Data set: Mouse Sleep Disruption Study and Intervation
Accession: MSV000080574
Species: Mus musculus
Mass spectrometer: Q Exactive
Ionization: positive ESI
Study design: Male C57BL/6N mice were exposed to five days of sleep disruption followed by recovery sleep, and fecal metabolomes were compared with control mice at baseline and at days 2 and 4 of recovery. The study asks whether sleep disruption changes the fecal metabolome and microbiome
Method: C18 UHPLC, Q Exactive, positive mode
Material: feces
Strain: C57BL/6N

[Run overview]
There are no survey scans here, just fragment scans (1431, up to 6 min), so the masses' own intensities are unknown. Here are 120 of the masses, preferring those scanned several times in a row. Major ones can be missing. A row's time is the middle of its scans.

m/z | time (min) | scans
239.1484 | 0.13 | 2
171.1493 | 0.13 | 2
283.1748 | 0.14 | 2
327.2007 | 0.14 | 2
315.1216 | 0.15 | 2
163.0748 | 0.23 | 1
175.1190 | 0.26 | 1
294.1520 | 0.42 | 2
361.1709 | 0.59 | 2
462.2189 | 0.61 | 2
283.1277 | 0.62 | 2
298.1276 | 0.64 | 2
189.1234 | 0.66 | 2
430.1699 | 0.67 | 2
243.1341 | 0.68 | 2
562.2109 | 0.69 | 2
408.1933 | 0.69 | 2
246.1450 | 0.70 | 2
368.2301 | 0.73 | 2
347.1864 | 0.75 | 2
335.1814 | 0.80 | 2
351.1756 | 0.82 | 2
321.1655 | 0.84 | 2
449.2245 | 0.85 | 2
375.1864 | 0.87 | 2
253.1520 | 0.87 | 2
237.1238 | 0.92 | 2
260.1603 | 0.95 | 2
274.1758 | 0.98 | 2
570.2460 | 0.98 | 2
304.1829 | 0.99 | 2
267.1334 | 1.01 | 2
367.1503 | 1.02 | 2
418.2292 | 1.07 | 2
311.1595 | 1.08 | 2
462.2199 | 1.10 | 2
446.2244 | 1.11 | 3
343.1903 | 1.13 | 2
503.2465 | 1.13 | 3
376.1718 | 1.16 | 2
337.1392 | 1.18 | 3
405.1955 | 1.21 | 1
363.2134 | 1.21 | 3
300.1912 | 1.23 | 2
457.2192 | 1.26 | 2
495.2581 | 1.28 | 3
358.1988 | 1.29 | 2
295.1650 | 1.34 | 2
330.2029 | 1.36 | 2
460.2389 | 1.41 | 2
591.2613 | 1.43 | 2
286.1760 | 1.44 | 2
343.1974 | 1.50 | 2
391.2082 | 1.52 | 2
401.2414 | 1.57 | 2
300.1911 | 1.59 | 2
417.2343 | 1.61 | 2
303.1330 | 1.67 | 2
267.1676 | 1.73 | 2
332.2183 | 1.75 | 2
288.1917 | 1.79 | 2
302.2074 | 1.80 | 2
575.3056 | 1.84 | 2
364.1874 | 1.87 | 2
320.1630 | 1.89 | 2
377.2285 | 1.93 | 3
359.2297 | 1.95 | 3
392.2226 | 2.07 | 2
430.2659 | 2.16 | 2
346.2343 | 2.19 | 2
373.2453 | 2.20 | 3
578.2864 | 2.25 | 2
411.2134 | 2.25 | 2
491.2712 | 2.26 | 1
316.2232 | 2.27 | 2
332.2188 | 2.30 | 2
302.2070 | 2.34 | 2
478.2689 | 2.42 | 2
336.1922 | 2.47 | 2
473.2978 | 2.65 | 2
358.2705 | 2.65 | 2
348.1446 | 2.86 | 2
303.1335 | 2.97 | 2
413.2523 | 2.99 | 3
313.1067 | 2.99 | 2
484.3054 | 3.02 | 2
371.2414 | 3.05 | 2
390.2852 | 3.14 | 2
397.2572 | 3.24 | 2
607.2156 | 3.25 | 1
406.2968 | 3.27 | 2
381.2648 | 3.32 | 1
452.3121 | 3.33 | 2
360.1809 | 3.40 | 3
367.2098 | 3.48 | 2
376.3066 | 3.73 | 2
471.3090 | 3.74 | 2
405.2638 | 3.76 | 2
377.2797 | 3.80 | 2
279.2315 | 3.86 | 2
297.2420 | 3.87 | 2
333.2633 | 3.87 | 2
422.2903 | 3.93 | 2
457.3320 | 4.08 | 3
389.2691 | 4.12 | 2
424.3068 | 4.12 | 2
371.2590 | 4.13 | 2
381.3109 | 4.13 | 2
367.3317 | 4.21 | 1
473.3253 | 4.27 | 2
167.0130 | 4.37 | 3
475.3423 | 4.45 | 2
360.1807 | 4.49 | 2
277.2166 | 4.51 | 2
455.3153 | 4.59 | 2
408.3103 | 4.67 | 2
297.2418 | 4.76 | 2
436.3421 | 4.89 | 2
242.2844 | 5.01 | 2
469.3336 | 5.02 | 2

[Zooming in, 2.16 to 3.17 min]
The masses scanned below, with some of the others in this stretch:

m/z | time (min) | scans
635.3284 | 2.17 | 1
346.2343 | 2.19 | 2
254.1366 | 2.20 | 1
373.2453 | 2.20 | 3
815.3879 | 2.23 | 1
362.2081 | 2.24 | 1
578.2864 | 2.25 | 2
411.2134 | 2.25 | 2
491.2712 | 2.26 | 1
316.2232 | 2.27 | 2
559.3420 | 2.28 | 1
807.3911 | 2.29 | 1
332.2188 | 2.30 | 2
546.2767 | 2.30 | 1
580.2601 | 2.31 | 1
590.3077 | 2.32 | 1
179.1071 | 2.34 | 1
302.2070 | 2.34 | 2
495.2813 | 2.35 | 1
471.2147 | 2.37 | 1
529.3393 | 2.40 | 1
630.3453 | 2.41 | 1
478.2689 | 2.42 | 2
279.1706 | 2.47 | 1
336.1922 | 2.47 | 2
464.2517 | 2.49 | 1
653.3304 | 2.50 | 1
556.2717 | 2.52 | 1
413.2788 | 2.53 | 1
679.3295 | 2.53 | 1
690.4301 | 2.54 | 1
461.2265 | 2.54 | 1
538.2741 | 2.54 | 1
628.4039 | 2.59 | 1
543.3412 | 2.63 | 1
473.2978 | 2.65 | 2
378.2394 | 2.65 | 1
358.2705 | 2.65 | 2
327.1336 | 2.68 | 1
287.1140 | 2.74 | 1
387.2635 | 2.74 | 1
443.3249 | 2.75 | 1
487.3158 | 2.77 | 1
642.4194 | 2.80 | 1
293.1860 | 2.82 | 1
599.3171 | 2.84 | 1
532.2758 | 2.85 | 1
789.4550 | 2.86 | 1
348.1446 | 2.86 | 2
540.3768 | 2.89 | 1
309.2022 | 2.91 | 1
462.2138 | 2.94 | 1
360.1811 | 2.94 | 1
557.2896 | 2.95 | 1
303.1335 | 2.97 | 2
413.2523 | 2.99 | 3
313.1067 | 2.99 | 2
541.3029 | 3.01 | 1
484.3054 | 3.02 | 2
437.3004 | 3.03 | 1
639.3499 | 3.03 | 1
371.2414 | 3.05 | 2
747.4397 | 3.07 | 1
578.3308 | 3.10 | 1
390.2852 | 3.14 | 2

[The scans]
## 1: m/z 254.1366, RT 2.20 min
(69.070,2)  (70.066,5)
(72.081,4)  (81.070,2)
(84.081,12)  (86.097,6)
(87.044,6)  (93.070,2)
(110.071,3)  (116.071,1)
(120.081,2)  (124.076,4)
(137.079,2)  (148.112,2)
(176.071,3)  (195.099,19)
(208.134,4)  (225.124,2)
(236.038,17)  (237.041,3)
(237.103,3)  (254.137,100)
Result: Ion formula C11H21NNaO4+; adduct and structure open. Another ion of the same compound would help confirm this.
Peaks: 69.070 = C5H9+ (loss of C6H12NNaO4) | 70.066 = C4H8N+ (loss of C7H13NaO4) | 72.081 = C4H10N+ (loss of C7H11NaO4) | 81.070 = C6H9+ (loss of C5H12NNaO4) | 84.081 = C5H10N+ (loss of C6H11NaO4) | 86.097 = C5H12N+ (loss of C6H9NaO4) | 87.044 = C4H7O2+ (loss of C7H14NNaO2) | 93.070 = C7H9+ | 116.071 = C5H10NO2+ (loss of C6H11NaO2) | 124.076 = C7H10NO+ | 148.112 = C10H14N+ | 195.099 = C9H16NaO3+ (loss of C2H5NO) | 254.137 = precursor

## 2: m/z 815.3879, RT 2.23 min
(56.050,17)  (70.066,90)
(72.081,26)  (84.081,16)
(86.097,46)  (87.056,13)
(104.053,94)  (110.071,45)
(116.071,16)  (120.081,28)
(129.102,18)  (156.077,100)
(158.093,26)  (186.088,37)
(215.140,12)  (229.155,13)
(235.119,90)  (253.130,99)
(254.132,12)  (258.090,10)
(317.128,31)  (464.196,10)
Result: By mass alone: 116.071 C5H10NO2+, 87.056 C3H7N2O+, 86.097 C5H12N+, 84.081 C5H10N+, 72.081 C4H10N+, 70.066 C4H8N+, 56.050 C3H6N+.

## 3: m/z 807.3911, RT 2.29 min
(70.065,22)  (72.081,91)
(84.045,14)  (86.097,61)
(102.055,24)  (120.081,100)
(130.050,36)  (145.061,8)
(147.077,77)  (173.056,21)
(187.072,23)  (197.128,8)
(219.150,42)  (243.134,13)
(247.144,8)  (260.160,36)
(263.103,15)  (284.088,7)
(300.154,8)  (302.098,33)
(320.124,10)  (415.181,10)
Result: Likely formula C36H54N8O13 ([M+H]+, ion C36H55N8O13+).
Peaks: 70.065 = C4H8N+ | 72.081 = C4H10N+ | 84.045 = C4H6NO+ | 86.097 = C5H12N+ | 102.055 = C4H8NO2+ | 130.050 = C5H8NO3+ | 145.061 = C5H9N2O3+ | 147.077 = C5H11N2O3+ | 173.056 = C6H9N2O4+ | 197.128 = C10H17N2O2+ | 219.150 = C13H19N2O+ | 247.144 = C14H19N2O2+

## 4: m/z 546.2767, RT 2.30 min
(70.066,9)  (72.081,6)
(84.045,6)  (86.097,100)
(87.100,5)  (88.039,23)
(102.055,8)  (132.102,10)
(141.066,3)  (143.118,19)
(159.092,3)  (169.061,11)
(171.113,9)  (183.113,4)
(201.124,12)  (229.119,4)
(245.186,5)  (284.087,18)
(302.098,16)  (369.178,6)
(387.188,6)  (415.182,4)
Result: Likely formula C23H39N5O10 ([M+H]+, ion C23H40N5O10+).
Peaks: 70.066 = C4H8N+ | 72.081 = C4H10N+ | 84.045 = C4H6NO+ | 86.097 = C5H12N+ | 88.039 = C3H6NO2+ | 102.055 = C4H8NO2+ | 132.102 = C6H14NO2+ | 143.118 = C7H15N2O+ | 169.061 = C7H9N2O3+ | 171.113 = C8H15N2O2+ | 201.124 = C9H17N2O3+ | 245.186 = C12H25N2O3+ | 284.087 = C11H14N3O6+ | 302.098 = C11H16N3O7+ | 387.188 = C16H27N4O7+ (loss of C7H13NO3)

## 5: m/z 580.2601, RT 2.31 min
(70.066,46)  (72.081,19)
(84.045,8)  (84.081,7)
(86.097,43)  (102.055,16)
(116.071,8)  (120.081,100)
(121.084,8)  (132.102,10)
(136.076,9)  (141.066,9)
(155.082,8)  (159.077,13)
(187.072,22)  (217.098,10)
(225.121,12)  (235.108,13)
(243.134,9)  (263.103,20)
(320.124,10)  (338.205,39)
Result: Likely formula C26H37N5O10 ([M+H]+, ion C26H38N5O10+).
Peaks: 70.066 = C4H8N+ | 72.081 = C4H10N+ | 84.045 = C4H6NO+ | 84.081 = C5H10N+ | 86.097 = C5H12N+ | 102.055 = C4H8NO2+ | 116.071 = C5H10NO2+ | 132.102 = C6H14NO2+ | 136.076 = C8H10NO+ | 141.066 = C6H9N2O2+ | 155.082 = C7H11N2O2+ | 159.077 = C6H11N2O3+ | 187.072 = C7H11N2O4+ | 217.098 = C12H13N2O2+ | 235.108 = C12H15N2O3+ | 243.134 = C11H19N2O4+ | 263.103 = C13H15N2O4+ | 320.124 = C15H18N3O5+

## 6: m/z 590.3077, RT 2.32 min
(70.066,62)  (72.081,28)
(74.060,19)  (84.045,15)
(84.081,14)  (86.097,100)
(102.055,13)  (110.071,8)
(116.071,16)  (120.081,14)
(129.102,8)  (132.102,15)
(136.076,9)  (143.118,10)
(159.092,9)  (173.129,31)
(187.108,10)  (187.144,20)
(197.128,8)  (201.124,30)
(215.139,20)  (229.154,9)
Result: By mass alone: 159.092 C10H11N2+, 116.071 C5H10NO2+, 102.055 C4H8NO2+, 86.097 C5H12N+, 84.081 C5H10N+, 84.045 C4H6NO+, 74.060 C3H8NO+, 72.081 C4H10N+, 70.066 C4H8N+.

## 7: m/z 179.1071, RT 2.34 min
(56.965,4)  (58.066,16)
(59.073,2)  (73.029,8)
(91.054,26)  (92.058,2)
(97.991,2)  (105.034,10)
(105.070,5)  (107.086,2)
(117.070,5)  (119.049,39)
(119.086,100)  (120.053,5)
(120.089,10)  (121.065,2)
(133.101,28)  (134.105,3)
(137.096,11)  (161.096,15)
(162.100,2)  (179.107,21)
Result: Ion formula C11H15O2+; adduct and structure open.
Peaks: 73.029 = C3H5O2+ (loss of C8H10) | 91.054 = C7H7+ (loss of C4H8O2) | 105.034 = C7H5O+ (loss of C4H10O) | 105.070 = C8H9+ (loss of C3H6O2) | 117.070 = C9H9+ (loss of C2H6O2) | 119.049 = C8H7O+ (loss of C3H8O) | 119.086 = C9H11+ (loss of C2H4O2) | 133.101 = C10H13+ (loss of CH2O2) | 137.096 = C9H13O+ (loss of C2H2O) | 161.096 = C11H13O+ (loss of H2O) | 179.107 = precursor

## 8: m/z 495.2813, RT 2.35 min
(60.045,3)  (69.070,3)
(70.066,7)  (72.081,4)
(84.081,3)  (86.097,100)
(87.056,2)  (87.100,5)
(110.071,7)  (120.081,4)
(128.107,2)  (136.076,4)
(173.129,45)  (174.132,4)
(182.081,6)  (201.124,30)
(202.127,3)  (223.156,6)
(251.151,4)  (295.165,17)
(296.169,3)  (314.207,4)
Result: Likely formula C24H38N4O7 ([M+H]+, ion C24H39N4O7+).
Peaks: 70.066 = C4H8N+ | 72.081 = C4H10N+ | 86.097 = C5H12N+ | 110.071 = C5H8N3+ | 173.129 = C8H17N2O2+ | 182.081 = C9H12NO3+ | 201.124 = C9H17N2O3+ | 295.165 = C15H23N2O4+ | 314.207 = C15H28N3O4+ (loss of C9H11NO3)
Chance of each structure for C24H38N4O7 [M+H]+: CCC(C)C(NC(=O)C(N)CO)C(=O)NC(C(=O)NC(Cc1ccc(O)cc1)C(=O)O)C(C)CC (in silico) (0.06) | CCC(C)C(NC(=O)C(N)CO)C(=O)NC(CC(C)C)C(=O)NC(Cc1ccc(O)cc1)C(=O)O (in silico) (0.04) | other (0.90)

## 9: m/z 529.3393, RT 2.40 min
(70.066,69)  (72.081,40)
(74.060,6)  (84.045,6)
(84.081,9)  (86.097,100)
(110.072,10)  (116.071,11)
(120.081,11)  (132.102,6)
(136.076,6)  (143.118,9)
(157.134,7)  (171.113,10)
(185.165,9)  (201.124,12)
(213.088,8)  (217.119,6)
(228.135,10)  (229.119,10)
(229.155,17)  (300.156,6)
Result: By mass alone: 116.071 C5H10NO2+, 86.097 C5H12N+, 84.081 C5H10N+, 84.045 C4H6NO+, 74.060 C3H8NO+, 72.081 C4H10N+, 70.066 C4H8N+.

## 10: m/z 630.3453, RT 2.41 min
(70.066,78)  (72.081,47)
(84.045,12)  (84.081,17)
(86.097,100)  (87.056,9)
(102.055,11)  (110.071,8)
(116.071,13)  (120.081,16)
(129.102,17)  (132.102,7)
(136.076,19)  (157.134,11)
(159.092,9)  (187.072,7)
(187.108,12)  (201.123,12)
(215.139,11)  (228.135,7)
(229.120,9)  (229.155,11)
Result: By mass alone: 159.092 C10H11N2+, 116.071 C5H10NO2+, 102.055 C4H8NO2+, 87.056 C3H7N2O+, 86.097 C5H12N+, 84.081 C5H10N+, 84.045 C4H6NO+, 72.081 C4H10N+, 70.066 C4H8N+.

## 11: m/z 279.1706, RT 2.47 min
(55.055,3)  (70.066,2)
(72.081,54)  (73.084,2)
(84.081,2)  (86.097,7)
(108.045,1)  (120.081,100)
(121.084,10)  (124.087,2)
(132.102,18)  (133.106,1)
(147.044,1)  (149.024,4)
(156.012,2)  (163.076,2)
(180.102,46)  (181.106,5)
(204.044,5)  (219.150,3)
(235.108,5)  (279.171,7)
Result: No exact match. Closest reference: Valylphenylalanine, CC(C)C(N)C(=O)NC(Cc1ccccc1)C(=O)O ([M+H]+ 265.1547), shifted by +14.0157 (+CH2). So [M+H]+ of C15H22N2O3. Probably one more CH2 (methylated form or homolog); the site is not known. The formula is firmer than the structure.
Peaks: 72.081 = C4H10N+ | 86.097 = C5H12N+ (loss of C10H11NO3) | 163.076 = C10H11O2+ (loss of C5H12N2O) | 180.102 = C10H14NO2+ (loss of C5H9NO) | 279.171 = precursor

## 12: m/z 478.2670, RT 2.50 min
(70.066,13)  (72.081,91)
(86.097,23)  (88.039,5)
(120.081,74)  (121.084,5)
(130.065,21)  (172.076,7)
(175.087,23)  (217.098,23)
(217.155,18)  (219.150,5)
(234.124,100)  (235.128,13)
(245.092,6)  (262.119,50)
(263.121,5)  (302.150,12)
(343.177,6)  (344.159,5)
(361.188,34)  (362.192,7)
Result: Likely formula C23H35N5O6 ([M+H]+, ion C23H36N5O6+).
Peaks: 70.066 = C4H8N+ | 72.081 = C4H10N+ | 86.097 = C5H12N+ | 88.039 = C3H6NO2+ | 130.065 = C9H8N+ | 172.076 = C11H10NO+ | 175.087 = C10H11N2O+ | 217.098 = C12H13N2O2+ | 217.155 = C10H21N2O3+ | 219.150 = C13H19N2O+ | 234.124 = C12H16N3O2+ | 245.092 = C13H13N2O3+ | 262.119 = C13H16N3O3+ | 302.150 = C16H20N3O3+ (loss of C7H16N2O3) | 343.177 = C18H23N4O3+ (loss of C5H13NO3) | 361.188 = C18H25N4O4+ (loss of C5H11NO2)
Chance of each structure for C23H35N5O6 [M+H]+: CC(C)C(NC(=O)C(NC(=O)C(Cc1ccccc1)NC(=O)C(N)CC(N)=O)C(C)C)C(=O)O (in silico) (0.22) | other (0.78)

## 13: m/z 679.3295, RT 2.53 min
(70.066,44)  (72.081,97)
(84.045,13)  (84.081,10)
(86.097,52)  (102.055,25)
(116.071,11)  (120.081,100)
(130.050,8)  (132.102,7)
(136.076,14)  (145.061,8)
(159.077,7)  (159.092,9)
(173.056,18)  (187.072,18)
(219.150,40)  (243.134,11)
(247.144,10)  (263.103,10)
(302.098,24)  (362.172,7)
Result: Likely formula C31H46N6O11 ([M+H]+, ion C31H47N6O11+). Class: Polypeptides.
Peaks: 70.066 = C4H8N+ | 72.081 = C4H10N+ | 84.045 = C4H6NO+ | 84.081 = C5H10N+ | 86.097 = C5H12N+ | 102.055 = C4H8NO2+ | 116.071 = C5H10NO2+ | 130.050 = C5H8NO3+ | 132.102 = C6H14NO2+ | 136.076 = C8H10NO+ | 145.061 = C5H9N2O3+ | 159.077 = C6H11N2O3+ | 159.092 = C10H11N2+ | 173.056 = C6H9N2O4+ | 187.072 = C7H11N2O4+ | 219.150 = C13H19N2O+ | 243.134 = C11H19N2O4+ | 247.144 = C14H19N2O2+ | 362.172 = C18H24N3O5+

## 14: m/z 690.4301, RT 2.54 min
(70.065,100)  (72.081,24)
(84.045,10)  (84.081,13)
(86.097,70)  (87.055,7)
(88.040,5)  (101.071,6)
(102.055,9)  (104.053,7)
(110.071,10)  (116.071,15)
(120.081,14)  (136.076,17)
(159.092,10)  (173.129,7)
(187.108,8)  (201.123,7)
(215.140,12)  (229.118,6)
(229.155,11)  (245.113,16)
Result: By mass alone: 159.092 C10H11N2+, 116.071 C5H10NO2+, 102.055 C4H8NO2+, 101.071 C4H9N2O+, 88.040 C3H6NO2+, 87.055 C3H7N2O+, 86.097 C5H12N+, 84.081 C5H10N+, 84.045 C4H6NO+, 72.081 C4H10N+, 70.065 C4H8N+.

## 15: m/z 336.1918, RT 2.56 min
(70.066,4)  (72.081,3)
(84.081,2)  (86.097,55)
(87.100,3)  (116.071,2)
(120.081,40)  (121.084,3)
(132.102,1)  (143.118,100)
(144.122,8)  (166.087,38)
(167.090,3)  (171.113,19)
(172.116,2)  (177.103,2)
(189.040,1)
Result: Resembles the [M+H]+ spectrum of H-Leu-Phe-OH (CC(C)CC(N)C(=O)NC(Cc1ccccc1)C(=O)O, m/z 279.1703); the precursor differs by +C2H3NO. Likely C17H25N3O4, observed as [M+H]+. The scaffold is a hypothesis.
Peaks: 70.066 = C4H8N+ | 72.081 = C4H10N+ | 84.081 = C5H10N+ | 86.097 = C5H12N+ | 116.071 = C5H10NO2+ | 132.102 = C6H14NO2+ | 143.118 = C7H15N2O+ (loss of C10H11NO3) | 166.087 = C9H12NO2+ (loss of C8H14N2O2) | 177.103 = C10H13N2O+ (loss of C7H13NO3)

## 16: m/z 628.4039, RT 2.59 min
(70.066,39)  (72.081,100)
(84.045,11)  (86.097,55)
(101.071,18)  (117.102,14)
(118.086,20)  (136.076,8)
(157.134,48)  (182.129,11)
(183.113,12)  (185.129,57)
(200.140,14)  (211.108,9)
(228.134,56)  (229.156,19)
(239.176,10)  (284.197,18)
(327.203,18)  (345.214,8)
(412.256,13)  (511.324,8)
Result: Likely formula C29H53N7O8 ([M+H]+, ion C29H54N7O8+). Class: Carboxylic acids and derivatives.
Peaks: 70.066 = C4H8N+ | 72.081 = C4H10N+ | 84.045 = C4H6NO+ | 86.097 = C5H12N+ | 101.071 = C4H9N2O+ | 117.102 = C5H13N2O+ | 118.086 = C5H12NO2+ | 136.076 = C8H10NO+ | 157.134 = C8H17N2O+ | 182.129 = C9H16N3O+ | 183.113 = C9H15N2O2+ | 185.129 = C9H17N2O2+ | 200.140 = C9H18N3O2+ | 211.108 = C10H15N2O3+ | 228.134 = C10H18N3O3+ | 229.156 = C11H21N2O3+ | 239.176 = C13H23N2O2+ | 284.197 = C14H26N3O3+ | 345.214 = C15H29N4O5+ | 412.256 = C19H34N5O5+

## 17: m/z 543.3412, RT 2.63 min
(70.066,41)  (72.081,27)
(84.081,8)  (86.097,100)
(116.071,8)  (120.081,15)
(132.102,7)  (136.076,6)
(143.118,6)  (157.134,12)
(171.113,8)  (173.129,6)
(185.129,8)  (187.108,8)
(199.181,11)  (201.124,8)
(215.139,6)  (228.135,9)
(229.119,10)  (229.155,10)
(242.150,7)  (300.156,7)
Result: By mass alone: 116.071 C5H10NO2+, 86.097 C5H12N+, 84.081 C5H10N+, 72.081 C4H10N+, 70.066 C4H8N+. Formula candidates: C31H47N2O6+ 0.08.

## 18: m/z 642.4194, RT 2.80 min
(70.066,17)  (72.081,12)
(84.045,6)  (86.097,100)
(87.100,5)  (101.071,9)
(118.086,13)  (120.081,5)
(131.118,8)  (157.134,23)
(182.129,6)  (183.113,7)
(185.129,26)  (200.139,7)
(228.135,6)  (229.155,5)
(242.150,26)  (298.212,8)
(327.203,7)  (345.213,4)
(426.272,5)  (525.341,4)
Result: Likely formula C30H55N7O8 ([M+H]+, ion C30H56N7O8+).
Peaks: 70.066 = C4H8N+ | 72.081 = C4H10N+ | 84.045 = C4H6NO+ | 86.097 = C5H12N+ | 101.071 = C4H9N2O+ | 118.086 = C5H12NO2+ | 131.118 = C6H15N2O+ | 157.134 = C8H17N2O+ | 182.129 = C9H16N3O+ | 183.113 = C9H15N2O2+ | 185.129 = C9H17N2O2+ | 200.139 = C9H18N3O2+ | 228.135 = C10H18N3O3+ | 229.155 = C11H21N2O3+ | 242.150 = C11H20N3O3+ | 298.212 = C15H28N3O3+ | 345.213 = C15H29N4O5+ | 426.272 = C20H36N5O5+

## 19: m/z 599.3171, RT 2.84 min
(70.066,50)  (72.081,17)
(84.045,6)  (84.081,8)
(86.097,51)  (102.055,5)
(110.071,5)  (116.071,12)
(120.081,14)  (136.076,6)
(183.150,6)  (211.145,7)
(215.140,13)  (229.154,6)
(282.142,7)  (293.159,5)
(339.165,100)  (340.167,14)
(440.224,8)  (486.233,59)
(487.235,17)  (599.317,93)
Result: Likely formula C28H44N6O7 ([M+Na]+, ion C28H44N6NaO7+).
Peaks: 70.066 = C4H8N+ | 72.081 = C4H10N+ | 84.045 = C4H6NO+ | 84.081 = C5H10N+ | 86.097 = C5H12N+ | 102.055 = C4H8NO2+ | 110.071 = C5H8N3+ | 116.071 = C5H10NO2+ | 136.076 = C8H10NO+ | 183.150 = C10H19N2O+ | 229.154 = C11H21N2O3+ | 599.317 = precursor

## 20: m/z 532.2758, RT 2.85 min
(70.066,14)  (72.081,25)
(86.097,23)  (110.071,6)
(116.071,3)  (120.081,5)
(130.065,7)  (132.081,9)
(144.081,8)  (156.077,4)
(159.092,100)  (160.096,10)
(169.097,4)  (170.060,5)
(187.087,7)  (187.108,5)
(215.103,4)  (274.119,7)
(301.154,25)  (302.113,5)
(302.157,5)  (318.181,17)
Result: Likely formula C26H37N5O7 ([M+H]+, ion C26H38N5O7+).
Peaks: 70.066 = C4H8N+ | 72.081 = C4H10N+ | 86.097 = C5H12N+ | 110.071 = C5H8N3+ | 130.065 = C9H8N+ | 132.081 = C9H10N+ | 144.081 = C10H10N+ | 159.092 = C10H11N2+ | 169.097 = C8H13N2O2+ | 170.060 = C11H8NO+ | 187.087 = C11H11N2O+ | 187.108 = C8H15N2O3+ | 274.119 = C14H16N3O3+ | 301.154 = C17H21N2O3+ | 302.113 = C15H16N3O4+ | 318.181 = C17H24N3O3+
Chance of each structure for C26H37N5O7 [M+H]+: CCC(C)C(NC(=O)C(Cc1c[nH]c2ccccc12)NC(=O)C(CC(=O)O)NC(=O)C(N)C(C)C)C(=O)O (in silico) (0.08) | CC(C)CC(NC(=O)C(Cc1c[nH]c2ccccc12)NC(=O)C(CC(=O)O)NC(=O)C(N)C(C)C)C(=O)O (in silico) (0.04) | other (0.88)

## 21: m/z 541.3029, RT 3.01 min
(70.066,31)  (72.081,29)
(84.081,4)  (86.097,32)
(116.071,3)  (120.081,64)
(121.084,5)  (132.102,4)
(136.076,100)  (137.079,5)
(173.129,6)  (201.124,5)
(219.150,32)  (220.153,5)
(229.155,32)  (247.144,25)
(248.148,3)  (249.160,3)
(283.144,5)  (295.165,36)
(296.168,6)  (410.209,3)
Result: Likely formula C29H40N4O6 ([M+H]+, ion C29H41N4O6+).
Peaks: 70.066 = C4H8N+ | 72.081 = C4H10N+ | 86.097 = C5H12N+ | 136.076 = C8H10NO+ | 173.129 = C8H17N2O2+ | 201.124 = C9H17N2O3+ | 219.150 = C13H19N2O+ | 229.155 = C11H21N2O3+ | 247.144 = C14H19N2O2+ | 283.144 = C17H19N2O2+ | 295.165 = C15H23N2O4+
Chance of each structure for C29H40N4O6 [M+H]+: CCC(C)C(NC(=O)C(Cc1ccc(O)cc1)NC(=O)C(Cc1ccccc1)NC(=O)C(N)C(C)C)C(=O)O (in silico) (0.12) | other (0.88)

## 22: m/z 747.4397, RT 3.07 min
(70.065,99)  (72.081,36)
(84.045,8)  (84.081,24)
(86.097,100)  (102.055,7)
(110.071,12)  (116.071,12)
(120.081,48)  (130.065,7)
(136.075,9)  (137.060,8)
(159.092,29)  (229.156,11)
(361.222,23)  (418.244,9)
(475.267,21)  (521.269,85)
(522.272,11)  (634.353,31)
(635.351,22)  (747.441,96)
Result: Likely formula C34H60N8O9 ([M+Na]+, ion C34H60N8NaO9+). Another ion of the same compound would help confirm this.
Peaks: 70.065 = C4H8N+ | 72.081 = C4H10N+ | 84.045 = C4H6NO+ | 84.081 = C5H10N+ | 86.097 = C5H12N+ | 102.055 = C4H8NO2+ | 110.071 = C5H8N3+ | 116.071 = C5H10NO2+ | 130.065 = C9H8N+ | 136.075 = C8H10NO+ | 137.060 = C8H9O2+ | 159.092 = C10H11N2+ | 747.441 = precursor

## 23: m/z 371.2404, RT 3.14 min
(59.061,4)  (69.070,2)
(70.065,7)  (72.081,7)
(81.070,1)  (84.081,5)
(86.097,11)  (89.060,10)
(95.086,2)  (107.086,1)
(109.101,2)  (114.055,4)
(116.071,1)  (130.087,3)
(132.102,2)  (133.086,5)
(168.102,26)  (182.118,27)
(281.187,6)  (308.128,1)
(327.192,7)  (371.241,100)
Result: By mass alone: 114.055 C5H8NO2+, 109.101 C8H13+, 95.086 C7H11+, 89.060 C4H9O2+, 86.097 C5H12N+, 84.081 C5H10N+, 81.070 C6H9+, 72.081 C4H10N+, 70.065 C4H8N+, 69.070 C5H9+, 59.061 C2H7N2+. Formula candidates: C16H31N6O4+ 0.08.

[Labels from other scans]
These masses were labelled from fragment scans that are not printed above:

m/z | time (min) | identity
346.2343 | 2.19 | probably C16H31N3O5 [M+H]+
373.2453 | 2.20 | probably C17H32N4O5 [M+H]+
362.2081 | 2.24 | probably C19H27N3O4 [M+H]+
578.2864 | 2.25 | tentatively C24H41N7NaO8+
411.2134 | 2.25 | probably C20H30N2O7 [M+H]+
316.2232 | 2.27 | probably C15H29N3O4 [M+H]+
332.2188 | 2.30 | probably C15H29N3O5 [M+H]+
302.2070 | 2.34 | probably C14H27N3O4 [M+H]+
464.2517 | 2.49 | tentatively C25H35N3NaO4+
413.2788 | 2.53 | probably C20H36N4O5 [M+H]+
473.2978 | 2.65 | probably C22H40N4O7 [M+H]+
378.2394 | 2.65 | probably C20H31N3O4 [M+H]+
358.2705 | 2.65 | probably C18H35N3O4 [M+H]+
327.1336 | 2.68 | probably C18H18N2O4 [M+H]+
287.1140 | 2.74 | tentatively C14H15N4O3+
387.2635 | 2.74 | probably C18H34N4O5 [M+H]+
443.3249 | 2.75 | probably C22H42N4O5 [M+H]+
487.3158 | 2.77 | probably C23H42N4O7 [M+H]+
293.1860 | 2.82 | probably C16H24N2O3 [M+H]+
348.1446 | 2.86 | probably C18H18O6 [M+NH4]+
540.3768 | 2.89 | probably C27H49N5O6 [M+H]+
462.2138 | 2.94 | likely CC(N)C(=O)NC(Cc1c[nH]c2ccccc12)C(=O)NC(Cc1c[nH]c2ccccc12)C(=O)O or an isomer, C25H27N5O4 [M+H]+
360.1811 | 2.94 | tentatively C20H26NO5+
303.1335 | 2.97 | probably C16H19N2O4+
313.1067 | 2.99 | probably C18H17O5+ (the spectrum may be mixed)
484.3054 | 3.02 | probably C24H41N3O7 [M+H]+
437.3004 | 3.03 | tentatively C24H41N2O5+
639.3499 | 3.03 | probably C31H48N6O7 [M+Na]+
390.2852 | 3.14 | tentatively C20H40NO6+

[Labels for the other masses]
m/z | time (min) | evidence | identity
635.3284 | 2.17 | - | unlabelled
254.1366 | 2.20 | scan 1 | probably C11H21NNaO4+
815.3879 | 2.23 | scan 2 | unlabelled
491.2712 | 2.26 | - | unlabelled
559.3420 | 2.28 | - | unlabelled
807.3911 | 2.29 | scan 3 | probably C36H54N8O13 [M+H]+
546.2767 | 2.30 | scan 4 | probably C23H39N5O10 [M+H]+
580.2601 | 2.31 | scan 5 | probably C26H37N5O10 [M+H]+
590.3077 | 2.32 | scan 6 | unlabelled
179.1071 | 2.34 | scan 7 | C11H15O2+
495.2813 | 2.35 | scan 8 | probably C24H38N4O7 [M+H]+
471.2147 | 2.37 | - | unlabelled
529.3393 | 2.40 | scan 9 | unlabelled
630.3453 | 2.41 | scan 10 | unlabelled
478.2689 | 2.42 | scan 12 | probably C23H35N5O6 [M+H]+
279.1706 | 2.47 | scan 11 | probably C15H22N2O3 [M+H]+
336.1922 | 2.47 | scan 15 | probably C17H25N3O4 [M+H]+
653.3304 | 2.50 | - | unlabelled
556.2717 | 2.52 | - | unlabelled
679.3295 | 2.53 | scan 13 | probably C31H46N6O11 [M+H]+
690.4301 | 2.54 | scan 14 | unlabelled
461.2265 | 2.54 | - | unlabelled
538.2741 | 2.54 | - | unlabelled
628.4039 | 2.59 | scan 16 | probably C29H53N7O8 [M+H]+
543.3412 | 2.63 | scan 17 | unlabelled
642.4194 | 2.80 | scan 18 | probably C30H55N7O8 [M+H]+
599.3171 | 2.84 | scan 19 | probably C28H44N6O7 [M+Na]+
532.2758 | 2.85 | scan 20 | probably C26H37N5O7 [M+H]+
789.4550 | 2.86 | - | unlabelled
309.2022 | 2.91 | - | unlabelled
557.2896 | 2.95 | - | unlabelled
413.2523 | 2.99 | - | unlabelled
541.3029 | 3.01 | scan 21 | probably C29H40N4O6 [M+H]+
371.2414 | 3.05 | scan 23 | unlabelled
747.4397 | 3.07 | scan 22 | probably C34H60N8O9 [M+Na]+
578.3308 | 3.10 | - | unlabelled